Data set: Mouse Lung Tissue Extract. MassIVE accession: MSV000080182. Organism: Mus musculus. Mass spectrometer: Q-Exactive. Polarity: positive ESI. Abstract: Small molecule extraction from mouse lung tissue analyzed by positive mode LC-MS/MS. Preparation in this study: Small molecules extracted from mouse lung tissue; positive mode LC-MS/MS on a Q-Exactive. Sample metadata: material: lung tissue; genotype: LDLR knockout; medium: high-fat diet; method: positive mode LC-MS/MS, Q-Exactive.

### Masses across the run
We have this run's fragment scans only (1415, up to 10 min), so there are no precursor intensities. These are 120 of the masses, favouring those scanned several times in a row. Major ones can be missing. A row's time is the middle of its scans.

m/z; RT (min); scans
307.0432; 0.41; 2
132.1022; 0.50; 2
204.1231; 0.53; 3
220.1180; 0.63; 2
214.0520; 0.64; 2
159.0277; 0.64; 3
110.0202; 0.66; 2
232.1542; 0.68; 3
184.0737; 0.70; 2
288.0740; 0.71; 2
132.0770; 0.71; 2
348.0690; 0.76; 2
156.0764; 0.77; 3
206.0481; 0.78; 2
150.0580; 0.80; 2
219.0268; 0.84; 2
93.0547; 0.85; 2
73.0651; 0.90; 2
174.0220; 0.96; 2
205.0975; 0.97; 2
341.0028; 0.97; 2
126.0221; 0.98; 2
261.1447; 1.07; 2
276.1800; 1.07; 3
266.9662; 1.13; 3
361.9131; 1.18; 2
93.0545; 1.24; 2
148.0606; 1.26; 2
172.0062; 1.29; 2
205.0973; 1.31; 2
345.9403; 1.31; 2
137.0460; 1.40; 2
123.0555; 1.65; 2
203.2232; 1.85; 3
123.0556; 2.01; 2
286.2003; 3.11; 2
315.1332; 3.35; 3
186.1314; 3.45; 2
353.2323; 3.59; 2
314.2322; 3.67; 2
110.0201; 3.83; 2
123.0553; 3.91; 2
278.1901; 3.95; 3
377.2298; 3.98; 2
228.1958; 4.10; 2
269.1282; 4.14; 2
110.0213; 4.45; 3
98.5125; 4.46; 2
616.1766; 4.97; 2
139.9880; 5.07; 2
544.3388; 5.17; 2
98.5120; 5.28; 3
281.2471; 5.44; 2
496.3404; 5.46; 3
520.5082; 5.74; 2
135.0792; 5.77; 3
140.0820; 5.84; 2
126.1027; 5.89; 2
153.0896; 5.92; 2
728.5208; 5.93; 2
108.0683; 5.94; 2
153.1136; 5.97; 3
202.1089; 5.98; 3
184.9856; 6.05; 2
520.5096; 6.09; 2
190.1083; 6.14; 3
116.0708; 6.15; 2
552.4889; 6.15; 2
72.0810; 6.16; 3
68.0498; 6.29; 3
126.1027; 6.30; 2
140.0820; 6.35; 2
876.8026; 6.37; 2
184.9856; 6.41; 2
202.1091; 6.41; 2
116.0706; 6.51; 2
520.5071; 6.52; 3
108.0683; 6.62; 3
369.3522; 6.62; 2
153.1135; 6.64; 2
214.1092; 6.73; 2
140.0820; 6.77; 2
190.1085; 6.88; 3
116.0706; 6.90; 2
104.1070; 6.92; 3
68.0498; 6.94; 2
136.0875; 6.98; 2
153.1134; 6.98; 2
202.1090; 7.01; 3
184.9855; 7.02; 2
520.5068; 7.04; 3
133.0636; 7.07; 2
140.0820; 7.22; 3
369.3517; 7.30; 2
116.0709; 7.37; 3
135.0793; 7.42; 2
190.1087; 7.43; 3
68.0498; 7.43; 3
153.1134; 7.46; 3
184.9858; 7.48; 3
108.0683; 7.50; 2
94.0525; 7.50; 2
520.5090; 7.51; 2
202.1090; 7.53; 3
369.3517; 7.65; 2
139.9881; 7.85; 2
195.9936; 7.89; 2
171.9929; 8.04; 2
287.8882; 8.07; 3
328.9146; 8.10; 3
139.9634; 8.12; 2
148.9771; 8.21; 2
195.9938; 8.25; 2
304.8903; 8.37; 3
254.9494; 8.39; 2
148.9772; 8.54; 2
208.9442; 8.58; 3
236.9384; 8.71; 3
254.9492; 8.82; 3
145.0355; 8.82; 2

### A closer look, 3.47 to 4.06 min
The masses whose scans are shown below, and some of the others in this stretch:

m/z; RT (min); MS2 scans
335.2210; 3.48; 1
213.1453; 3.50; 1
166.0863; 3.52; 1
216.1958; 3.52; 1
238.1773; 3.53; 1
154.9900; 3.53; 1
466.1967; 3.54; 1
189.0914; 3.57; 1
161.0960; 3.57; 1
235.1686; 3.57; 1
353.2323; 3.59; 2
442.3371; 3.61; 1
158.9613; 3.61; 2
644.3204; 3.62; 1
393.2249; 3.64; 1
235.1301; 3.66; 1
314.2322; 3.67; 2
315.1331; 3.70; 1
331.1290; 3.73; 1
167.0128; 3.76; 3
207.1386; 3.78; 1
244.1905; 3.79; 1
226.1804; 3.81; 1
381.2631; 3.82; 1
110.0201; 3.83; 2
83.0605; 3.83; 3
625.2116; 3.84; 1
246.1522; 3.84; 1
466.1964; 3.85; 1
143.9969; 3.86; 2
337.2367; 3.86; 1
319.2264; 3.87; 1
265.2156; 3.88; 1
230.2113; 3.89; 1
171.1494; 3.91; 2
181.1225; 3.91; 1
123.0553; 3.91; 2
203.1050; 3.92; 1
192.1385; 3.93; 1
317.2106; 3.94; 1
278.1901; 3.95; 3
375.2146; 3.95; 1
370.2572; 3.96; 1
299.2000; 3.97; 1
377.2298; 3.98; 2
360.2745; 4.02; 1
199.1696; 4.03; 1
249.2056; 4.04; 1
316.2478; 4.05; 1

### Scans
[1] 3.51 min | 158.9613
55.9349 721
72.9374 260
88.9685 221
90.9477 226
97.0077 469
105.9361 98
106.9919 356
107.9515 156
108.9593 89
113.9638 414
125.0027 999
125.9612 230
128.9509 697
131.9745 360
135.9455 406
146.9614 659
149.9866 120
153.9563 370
Reads as salt cluster ion.

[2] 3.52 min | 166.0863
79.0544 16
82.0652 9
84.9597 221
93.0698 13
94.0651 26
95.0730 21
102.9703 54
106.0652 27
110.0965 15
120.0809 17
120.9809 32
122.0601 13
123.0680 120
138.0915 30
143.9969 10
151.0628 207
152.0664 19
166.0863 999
Ion C9H12NO2+, likely [M+H]+ of C9H11NO2; structure open.
Annotated peaks:
- 79.0544 C6H7+
- 82.0652 C5H8N+
- 93.0698 C7H9+
- 94.0651 C6H8N+
- 106.0652 C7H8N+
- 110.0965 C7H12N+
- 120.0809 C8H10N+
- 122.0601 C7H8NO+
- 123.0680 C7H9NO+•
- 138.0915 C8H12NO+
- 151.0628 C8H9NO2+•
- 166.0863 C9H12NO2+ (precursor)

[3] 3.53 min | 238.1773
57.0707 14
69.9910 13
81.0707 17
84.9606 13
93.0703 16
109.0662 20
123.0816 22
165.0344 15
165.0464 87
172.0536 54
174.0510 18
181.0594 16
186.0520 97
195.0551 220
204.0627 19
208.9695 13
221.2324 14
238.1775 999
Ion formula C12H25NNaO2+; adduct and structure open. This ion alone may not settle the call.

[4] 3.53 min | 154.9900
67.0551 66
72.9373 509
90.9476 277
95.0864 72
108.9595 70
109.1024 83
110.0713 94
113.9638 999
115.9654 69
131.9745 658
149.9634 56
Reads as inorganic or metal-containing ion.

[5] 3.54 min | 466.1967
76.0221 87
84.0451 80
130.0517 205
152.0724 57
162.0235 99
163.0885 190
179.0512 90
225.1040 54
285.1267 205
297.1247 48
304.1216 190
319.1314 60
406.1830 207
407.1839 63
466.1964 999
Tentative composition C25H28N3O6+. Class: Tetrapyrroles and derivatives. A better scan would help confirm this.
Candidates for C25H27N3O6 [M+H]+, with the chance of each:
- C=CC1=C(C)C(=Cc2[nH]c(C=C3NC(=O)C(C)=C3CCC(=O)O)c(CCC(=O)O)c2C)NC1=O 22%
- Uroerythrin, C=CC1=C(C)C(=O)N=C1C=c1[nH]c(=Cc2[nH]c(O)c(C)c2CCC(=O)O)c(CCC(=O)O)c1C 21%
- other 57%
Annotated peaks:
- 84.0451 C4H6NO+
- 130.0517 C8H6N2+•
- 225.1040 C14H13N2O+
- 285.1267 C21H17O+
- 297.1247 C17H17N2O3+
- 304.1216 C19H16N2O2+•
- 466.1964 C25H28N3O6+ (precursor)

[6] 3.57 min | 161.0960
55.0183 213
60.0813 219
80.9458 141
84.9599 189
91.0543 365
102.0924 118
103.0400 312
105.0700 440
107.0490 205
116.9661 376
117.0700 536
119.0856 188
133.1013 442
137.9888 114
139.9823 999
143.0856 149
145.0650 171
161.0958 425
Ion formula C11H13O+; adduct and structure open.
Annotated peaks:
- 55.0183 C3H3O+
- 91.0543 C7H7+
- 105.0700 C8H9+
- 107.0490 C7H7O+
- 117.0700 C9H9+
- 119.0856 C9H11+
- 133.1013 C10H13+
- 143.0856 C11H11+
- 145.0650 C10H9O+
- 161.0958 C11H13O+ (precursor)

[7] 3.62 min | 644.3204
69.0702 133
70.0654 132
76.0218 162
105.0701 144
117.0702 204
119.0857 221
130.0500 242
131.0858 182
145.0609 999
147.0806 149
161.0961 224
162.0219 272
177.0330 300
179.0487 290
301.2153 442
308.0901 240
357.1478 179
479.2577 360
Ion C30H50N3O10S+, likely [M+H]+ of C30H49N3O10S; structure open. Class: Carboxylic acids and derivatives.
Candidates for C30H49N3O10S [M+H]+, with the chance of each:
- CCCCCC=CCC(O)C(C=CC(O)CC=CCCCC(=O)O)SCC(NC(=O)CCC(N)C(=O)O)C(=O)NCC(=O)O 42%
- hepoxilin A3-C (14R), CCCCCC(O)C(C=CC(O)CC=CCC=CCCCC(=O)O)SCC(NC(=O)CCC(N)C(=O)O)C(=O)NCC(=O)O 4%
- S-(Prostaglanding A1)-glutathione, CCCCCC(O)C=CC1C(SCC(NC(=O)CCC(N)C(=O)O)C(=O)NCC(=O)O)CC(=O)C1CCCCCCC(=O)O 4%
- 11,12-dihydro-(12R)-hydroxyleukotriene C4, CCCCCC=CCC(O)CC=CC=CC(SCC(NC(=O)CCC(N)C(=O)O)C(=O)NCC(=O)O)C(O)CCCC(=O)O 4%
- other 46%
Annotated peaks:
- 69.0702 C5H9+
- 70.0654 C4H8N+
- 76.0218 C2H6NS+
- 105.0701 C8H9+
- 117.0702 C9H9+
- 119.0857 C9H11+
- 130.0500 C5H8NO3+
- 131.0858 C10H11+
- 145.0609 C5H9N2O3+
- 147.0806 C10H11O+
- 161.0961 C11H13O+
- 162.0219 C5H8NO3S+
- 301.2153 C20H29O2+
- 357.1478 C16H25N2O5S+

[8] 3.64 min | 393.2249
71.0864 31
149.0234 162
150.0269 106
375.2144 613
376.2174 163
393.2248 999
Tentatively 6-keto-PGF1a, CCCCCC(O)C=CC1C(O)CC(O)C1CC(=O)CCCCC(=O)O (C20H34O6, [M+Na]+). Class: Fatty Acyls.
Candidates for C20H34O6 [M+Na]+, with the chance of each:
- 6-keto-PGF1a, CCCCCC(O)C=CC1C(O)CC(O)C1CC(=O)CCCCC(=O)O 62%
- TXB2, CCCCCC(O)C=CC1OC(O)CC(O)C1CC=CCCCC(=O)O 12%
- 19R-Hydroxy-PGE1, CC(O)CCCC(O)C=CC1C(O)CC(=O)C1CCCCCCC(=O)O 6%
- other 20%
Annotated peaks:
- 71.0864 C5H11+
- 149.0234 C8H5O3+
- 375.2144 C20H32NaO5+
- 393.2248 C20H34NaO6+ (precursor)

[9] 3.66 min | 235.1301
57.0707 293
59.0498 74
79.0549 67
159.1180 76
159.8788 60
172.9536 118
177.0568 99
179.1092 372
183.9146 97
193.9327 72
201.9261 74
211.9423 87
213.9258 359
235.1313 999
Ion formula C12H20NaO3+; adduct and structure open. This ion alone may not settle the call.

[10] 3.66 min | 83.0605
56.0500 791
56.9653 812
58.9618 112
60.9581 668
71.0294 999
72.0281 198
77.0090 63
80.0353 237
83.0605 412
Tentative composition C4H7N2+. This spectrum alone may not be enough to confirm it. Much of the strong signal is not assigned to this ion.

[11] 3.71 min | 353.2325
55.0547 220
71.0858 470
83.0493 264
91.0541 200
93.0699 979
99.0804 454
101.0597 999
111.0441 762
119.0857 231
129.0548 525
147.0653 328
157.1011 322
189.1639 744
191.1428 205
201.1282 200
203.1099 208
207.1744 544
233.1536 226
[M+H]+ of C20H32O5; a weak lead is PGI2, CCCCCC(O)C=CC1C(O)CC2OC(=CCCCC(=O)O)CC21 or something close to it.
Annotated peaks:
- 55.0547 C4H7+
- 71.0858 C5H11+
- 83.0493 C5H7O+
- 91.0541 C7H7+
- 93.0699 C7H9+
- 99.0804 C6H11O+
- 101.0597 C5H9O2+
- 111.0441 C6H7O2+
- 119.0857 C9H11+
- 129.0548 C6H9O3+
- 147.0653 C6H11O4+
- 157.1011 C12H13+
- 189.1639 C14H21+
- 191.1428 C13H19O+
- 207.1744 C14H23O+
- 233.1536 C15H21O2+

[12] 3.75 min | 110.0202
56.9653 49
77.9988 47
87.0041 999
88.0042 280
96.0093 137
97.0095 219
Reads as inorganic or metal-containing ion. A better scan would help confirm this.

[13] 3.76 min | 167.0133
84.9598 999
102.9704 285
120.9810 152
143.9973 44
Reads as inorganic or metal-containing ion.

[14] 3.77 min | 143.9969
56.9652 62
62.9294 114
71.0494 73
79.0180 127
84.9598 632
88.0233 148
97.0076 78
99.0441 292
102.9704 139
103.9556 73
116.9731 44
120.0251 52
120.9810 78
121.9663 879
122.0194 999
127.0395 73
Reads as inorganic or metal-containing ion. A better scan would help confirm this.

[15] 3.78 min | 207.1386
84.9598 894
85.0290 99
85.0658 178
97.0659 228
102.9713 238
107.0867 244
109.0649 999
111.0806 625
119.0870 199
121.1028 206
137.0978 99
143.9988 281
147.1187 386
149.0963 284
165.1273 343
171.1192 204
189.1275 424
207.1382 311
Ion C13H19O2+, likely [M+H]+ of C13H18O2; structure open.
Annotated peaks:
- 85.0290 C4H5O2+
- 85.0658 C5H9O+
- 97.0659 C6H9O+
- 107.0867 C8H11+
- 109.0649 C7H9O+
- 111.0806 C7H11O+
- 149.0963 C10H13O+
- 165.1273 C11H17O+
- 189.1275 C13H17O+
- 207.1382 C13H19O2+ (precursor)

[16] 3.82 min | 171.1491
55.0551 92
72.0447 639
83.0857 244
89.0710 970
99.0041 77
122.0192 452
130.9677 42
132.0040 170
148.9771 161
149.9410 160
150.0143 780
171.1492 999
Tentatively 3-Cyclohexyl-1,1-dimethylurea, CN(C)C(=O)NC1CCCCC1 (C9H18N2O, [M+H]+).
Candidates for C9H18N2O [M+H]+, with the chance of each:
- 3-Cyclohexyl-1,1-dimethylurea, CN(C)C(=O)NC1CCCCC1 62%
- other 38%
Annotated peaks:
- 55.0551 C4H7+
- 72.0447 C3H6NO+
- 83.0857 C6H11+
- 89.0710 C3H9N2O+
- 171.1492 C9H19N2O+ (precursor)

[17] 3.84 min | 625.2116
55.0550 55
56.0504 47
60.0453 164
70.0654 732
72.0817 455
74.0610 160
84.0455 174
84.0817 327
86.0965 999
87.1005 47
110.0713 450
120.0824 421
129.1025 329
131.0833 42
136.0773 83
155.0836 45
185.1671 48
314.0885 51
Low-mass fragments fit 86.0965 C5H12N+, 84.0817 C5H10N+, 84.0455 C4H6NO+, 74.0610 C3H8NO+, 72.0817 C4H10N+, 70.0654 C4H8N+, 60.0453 C2H6NO+, 55.0550 C4H7+.

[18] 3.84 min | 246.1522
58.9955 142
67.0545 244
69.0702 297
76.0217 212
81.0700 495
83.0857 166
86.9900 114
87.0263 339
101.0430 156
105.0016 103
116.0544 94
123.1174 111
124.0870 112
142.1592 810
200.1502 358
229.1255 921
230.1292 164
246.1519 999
Likely 2-octyl-1,3-thiazolidine-4-carboxylic acid, CCCCCCCCC1NC(C(=O)O)CS1 (C12H23NO2S, [M+H]+). Class: Carboxylic acids and derivatives.
Candidates for C12H23NO2S [M+H]+, with the chance of each:
- 2-octyl-1,3-thiazolidine-4-carboxylic acid, CCCCCCCCC1NC(C(=O)O)CS1 70%
- other 30%
Annotated peaks:
- 58.9955 C2H3S+
- 67.0545 C5H7+
- 69.0702 C5H9+
- 76.0217 C2H6NS+
- 81.0700 C6H9+
- 83.0857 C6H11+
- 86.9900 C3H3OS+
- 87.0263 C4H7S+
- 101.0430 C5H9S+
- 105.0016 C3H5O2S+
- 123.1174 C9H15+
- 142.1592 C9H20N+
- 229.1255 C12H21O2S+
- 246.1519 C12H24NO2S+ (precursor)

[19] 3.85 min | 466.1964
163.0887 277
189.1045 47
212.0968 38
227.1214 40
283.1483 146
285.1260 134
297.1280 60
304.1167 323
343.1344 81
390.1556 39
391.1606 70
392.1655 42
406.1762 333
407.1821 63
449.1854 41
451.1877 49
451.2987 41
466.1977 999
Tentative composition C25H28N3O6+. Class: Tetrapyrroles and derivatives. A better scan would help confirm this.
Candidates for C25H27N3O6 [M+H]+, with the chance of each:
- C=CC1=C(C)C(=Cc2[nH]c(C=C3NC(=O)C(C)=C3CCC(=O)O)c(CCC(=O)O)c2C)NC1=O 22%
- Uroerythrin, C=CC1=C(C)C(=O)N=C1C=c1[nH]c(=Cc2[nH]c(O)c(C)c2CCC(=O)O)c(CCC(=O)O)c1C 21%
- other 57%
Annotated peaks:
- 283.1483 C22H19+
- 297.1280 C22H17O+
- 304.1167 C16H18NO5+
- 343.1344 C23H19O3+
- 390.1556 C23H22N2O4+•
- 406.1762 C23H24N3O4+
- 466.1977 C25H28N3O6+ (precursor)

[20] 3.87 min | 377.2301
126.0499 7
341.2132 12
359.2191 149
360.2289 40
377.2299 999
Tentatively dinoprost, CCCCCC(O)C=CC1C(O)CC(O)C1CC=CCCCC(=O)O (C20H34O5, [M+Na]+). Class: Fatty Acyls.
Candidates for C20H34O5 [M+Na]+, with the chance of each:
- dinoprost, CCCCCC(O)C=CC1C(O)CC(O)C1CC=CCCCC(=O)O 68%
- 5-F2c-IsoP, CCCCCC=CCC1C(O)CC(O)C1C=CC(O)CCCC(=O)O 5%
- CCCCCC1C(=O)CC(O)C1C=CC(O)CCCCCCC(=O)O 4%
- CCC(O)C=CC1C(O)CC(O)C1CC=CCCCCCCC(=O)O 4%
- other 19%
Annotated peaks:
- 359.2191 C20H32NaO4+
- 360.2289 C20H33NaO4+•
- 377.2299 C20H34NaO5+ (precursor)

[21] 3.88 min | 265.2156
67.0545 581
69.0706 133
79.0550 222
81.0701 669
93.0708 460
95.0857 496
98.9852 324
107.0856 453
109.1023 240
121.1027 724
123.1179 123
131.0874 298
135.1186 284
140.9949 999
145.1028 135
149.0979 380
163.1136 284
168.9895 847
Ion formula C17H29O2+; adduct and structure open. A better scan would help confirm this. Much of the strong signal is not assigned to this ion.

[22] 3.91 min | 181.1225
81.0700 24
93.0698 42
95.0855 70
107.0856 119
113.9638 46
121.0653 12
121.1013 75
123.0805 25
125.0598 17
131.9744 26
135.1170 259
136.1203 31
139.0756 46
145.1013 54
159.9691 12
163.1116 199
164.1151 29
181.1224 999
[M+H]+, C11H16O2, CC1(C)CCCC2(C)OC(=O)C=C12, Dihydroactinidiolide [level 2]. Belongs to Benzofurans.
Annotated peaks:
- 81.0700 C6H9+
- 93.0698 C7H9+
- 95.0855 C7H11+
- 107.0856 C8H11+
- 121.0653 C8H9O+
- 121.1013 C9H13+
- 123.0805 C8H11O+
- 125.0598 C7H9O2+
- 135.1170 C10H15+
- 139.0756 C8H11O2+
- 145.1013 C11H13+
- 163.1116 C11H15O+
- 181.1224 C11H17O2+ (precursor)

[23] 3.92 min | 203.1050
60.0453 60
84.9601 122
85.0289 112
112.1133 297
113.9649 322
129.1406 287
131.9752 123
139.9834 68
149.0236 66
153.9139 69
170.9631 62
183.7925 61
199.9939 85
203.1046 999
Appears at about the same time as scan 22, and the two masses fit one molecule, C11H16O2, as [M+H]+ there and [M+Na]+ here. So this ion is probably C11H16NaO2+.

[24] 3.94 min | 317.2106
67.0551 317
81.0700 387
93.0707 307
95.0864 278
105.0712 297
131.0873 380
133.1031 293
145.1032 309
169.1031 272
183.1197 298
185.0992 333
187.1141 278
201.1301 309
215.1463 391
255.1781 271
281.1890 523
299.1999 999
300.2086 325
Neutral losses: H2O to 299.1999, 2 H2O to 281.1890. Low-mass fragments fit 95.0864 C7H11+, 93.0707 C7H9+, 81.0700 C6H9+, 67.0551 C5H7+.

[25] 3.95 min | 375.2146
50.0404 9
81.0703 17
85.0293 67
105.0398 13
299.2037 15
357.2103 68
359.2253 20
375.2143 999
Ion formula C20H32NaO5+; adduct and structure open.

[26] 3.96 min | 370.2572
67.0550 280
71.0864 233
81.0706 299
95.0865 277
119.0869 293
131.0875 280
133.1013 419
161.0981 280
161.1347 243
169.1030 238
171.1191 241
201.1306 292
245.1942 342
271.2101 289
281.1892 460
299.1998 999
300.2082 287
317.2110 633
Likely Prostaglandin E2, CCCCCC(O)C=CC1C(O)CC(=O)C1CC=CCCCC(=O)O or a close isomer (C20H32O5, [M+NH4]+). Class: Fatty Acyls.
Candidates for C20H32O5 [M+NH4]+, with the chance of each:
- Prostaglandin E2, CCCCCC(O)C=CC1C(O)CC(=O)C1CC=CCCCC(=O)O 48%
- CCCCCC=CCC1C(=O)CC(O)C1C=CC(O)CCCC(=O)O 9%
- other 43%
Annotated peaks:
- 67.0550 C5H7+
- 71.0864 C5H11+
- 81.0706 C6H9+
- 95.0865 C7H11+
- 133.1013 C10H13+
- 281.1892 C20H25O+
- 299.1998 C20H27O2+
- 300.2082 C20H28O2+•
- 317.2110 C20H29O3+

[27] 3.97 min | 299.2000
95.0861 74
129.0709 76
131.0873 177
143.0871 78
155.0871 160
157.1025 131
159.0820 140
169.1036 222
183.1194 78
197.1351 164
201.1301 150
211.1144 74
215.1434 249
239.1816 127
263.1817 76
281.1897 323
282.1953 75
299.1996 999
Ion formula C20H27O2+; adduct and structure open. A better scan would help confirm this.

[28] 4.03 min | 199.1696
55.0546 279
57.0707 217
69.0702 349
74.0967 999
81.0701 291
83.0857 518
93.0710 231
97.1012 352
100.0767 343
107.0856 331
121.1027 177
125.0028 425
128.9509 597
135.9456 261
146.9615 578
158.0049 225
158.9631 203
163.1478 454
Ion C12H23O2+, likely [M+H]+ of C12H22O2; structure open. Much of the strong signal is not assigned to this ion.

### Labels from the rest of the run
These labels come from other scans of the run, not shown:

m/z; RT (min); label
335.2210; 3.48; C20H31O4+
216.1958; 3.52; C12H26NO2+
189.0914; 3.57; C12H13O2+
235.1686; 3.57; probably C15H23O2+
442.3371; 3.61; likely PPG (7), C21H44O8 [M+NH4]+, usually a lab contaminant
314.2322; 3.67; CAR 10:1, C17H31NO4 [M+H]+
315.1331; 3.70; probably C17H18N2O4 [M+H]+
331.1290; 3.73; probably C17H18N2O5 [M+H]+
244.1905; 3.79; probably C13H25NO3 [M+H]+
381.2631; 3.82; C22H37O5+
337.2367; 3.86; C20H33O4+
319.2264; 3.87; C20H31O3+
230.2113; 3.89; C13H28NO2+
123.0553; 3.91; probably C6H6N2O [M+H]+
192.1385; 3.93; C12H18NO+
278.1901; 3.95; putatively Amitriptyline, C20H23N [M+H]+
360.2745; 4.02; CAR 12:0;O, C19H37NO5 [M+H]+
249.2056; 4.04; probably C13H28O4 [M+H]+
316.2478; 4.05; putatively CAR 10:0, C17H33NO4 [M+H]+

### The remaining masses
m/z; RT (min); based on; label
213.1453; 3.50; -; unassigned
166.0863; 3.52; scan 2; probably C9H11NO2 [M+H]+
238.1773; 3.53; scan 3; probably C12H25NNaO2+
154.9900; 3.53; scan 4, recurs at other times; probably an inorganic or metal-containing ion (perhaps background, or a peak's tail)
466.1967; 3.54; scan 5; tentatively C25H28N3O6+
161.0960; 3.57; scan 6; C11H13O+
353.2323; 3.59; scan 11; tentatively PGI2 or an isomer, C20H32O5 [M+H]+
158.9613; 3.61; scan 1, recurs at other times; probably a salt cluster ion (perhaps background, or a peak's tail)
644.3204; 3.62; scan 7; probably C30H49N3O10S [M+H]+
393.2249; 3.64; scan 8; tentatively 6-keto-PGF1a, C20H34O6 [M+Na]+
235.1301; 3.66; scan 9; probably C12H20NaO3+
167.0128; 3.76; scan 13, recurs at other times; probably an inorganic or metal-containing ion (perhaps background, or a peak's tail)
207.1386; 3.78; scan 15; probably C13H18O2 [M+H]+
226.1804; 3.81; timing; probably [M+H-H2O]+ of the molecule that gives 244.1905 (C13H25NO3)
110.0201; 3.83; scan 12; probably an inorganic or metal-containing ion
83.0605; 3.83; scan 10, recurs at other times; tentatively C4H7N2+ (the spectrum may be mixed) (perhaps background, or a peak's tail)
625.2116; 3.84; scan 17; unassigned
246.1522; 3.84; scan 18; likely 2-octyl-1,3-thiazolidine-4-carboxylic acid, C12H23NO2S [M+H]+
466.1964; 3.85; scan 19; tentatively C25H28N3O6+
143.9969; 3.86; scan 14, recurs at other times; probably an inorganic or metal-containing ion (perhaps background, or a peak's tail)
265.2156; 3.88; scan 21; probably C17H29O2+ (the spectrum may be mixed)
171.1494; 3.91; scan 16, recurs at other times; tentatively 3-Cyclohexyl-1,1-dimethylurea, C9H18N2O [M+H]+ (perhaps background, or a peak's tail)
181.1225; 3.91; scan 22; putatively Dihydroactinidiolide, C11H16O2 [M+H]+
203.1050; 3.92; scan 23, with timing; probably [M+Na]+ of the molecule that gives 181.1225 (putatively Dihydroactinidiolide)
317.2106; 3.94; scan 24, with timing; probably [M+H-2H2O]+ of the molecule that gives 370.2572 (likely Prostaglandin E2 or an isomer)
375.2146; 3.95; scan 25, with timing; probably [M+Na]+ of the molecule that gives 370.2572 (likely Prostaglandin E2 or an isomer)
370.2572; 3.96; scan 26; likely Prostaglandin E2 or an isomer, C20H32O5 [M+NH4]+
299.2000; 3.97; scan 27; probably C20H27O2+
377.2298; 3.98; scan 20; tentatively dinoprost, C20H34O5 [M+Na]+
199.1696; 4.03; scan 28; probably C12H22O2 [M+H]+ (the spectrum may be mixed)

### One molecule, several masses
- At 3.79 min, 2 masses probably come from one molecule, C13H25NO3: 244.1905 [M+H]+ and 226.1804 [M+H-H2O]+.
- At 3.91 min, 2 masses probably come from one molecule, putatively Dihydroactinidiolide (C11H16O2): 181.1225 [M+H]+ and 203.1050 [M+Na]+.
- At 3.96 min, 3 masses probably come from one molecule, likely Prostaglandin E2 or an isomer (C20H32O5): 370.2572 [M+NH4]+, 375.2146 [M+Na]+ and 317.2106 [M+H-2H2O]+.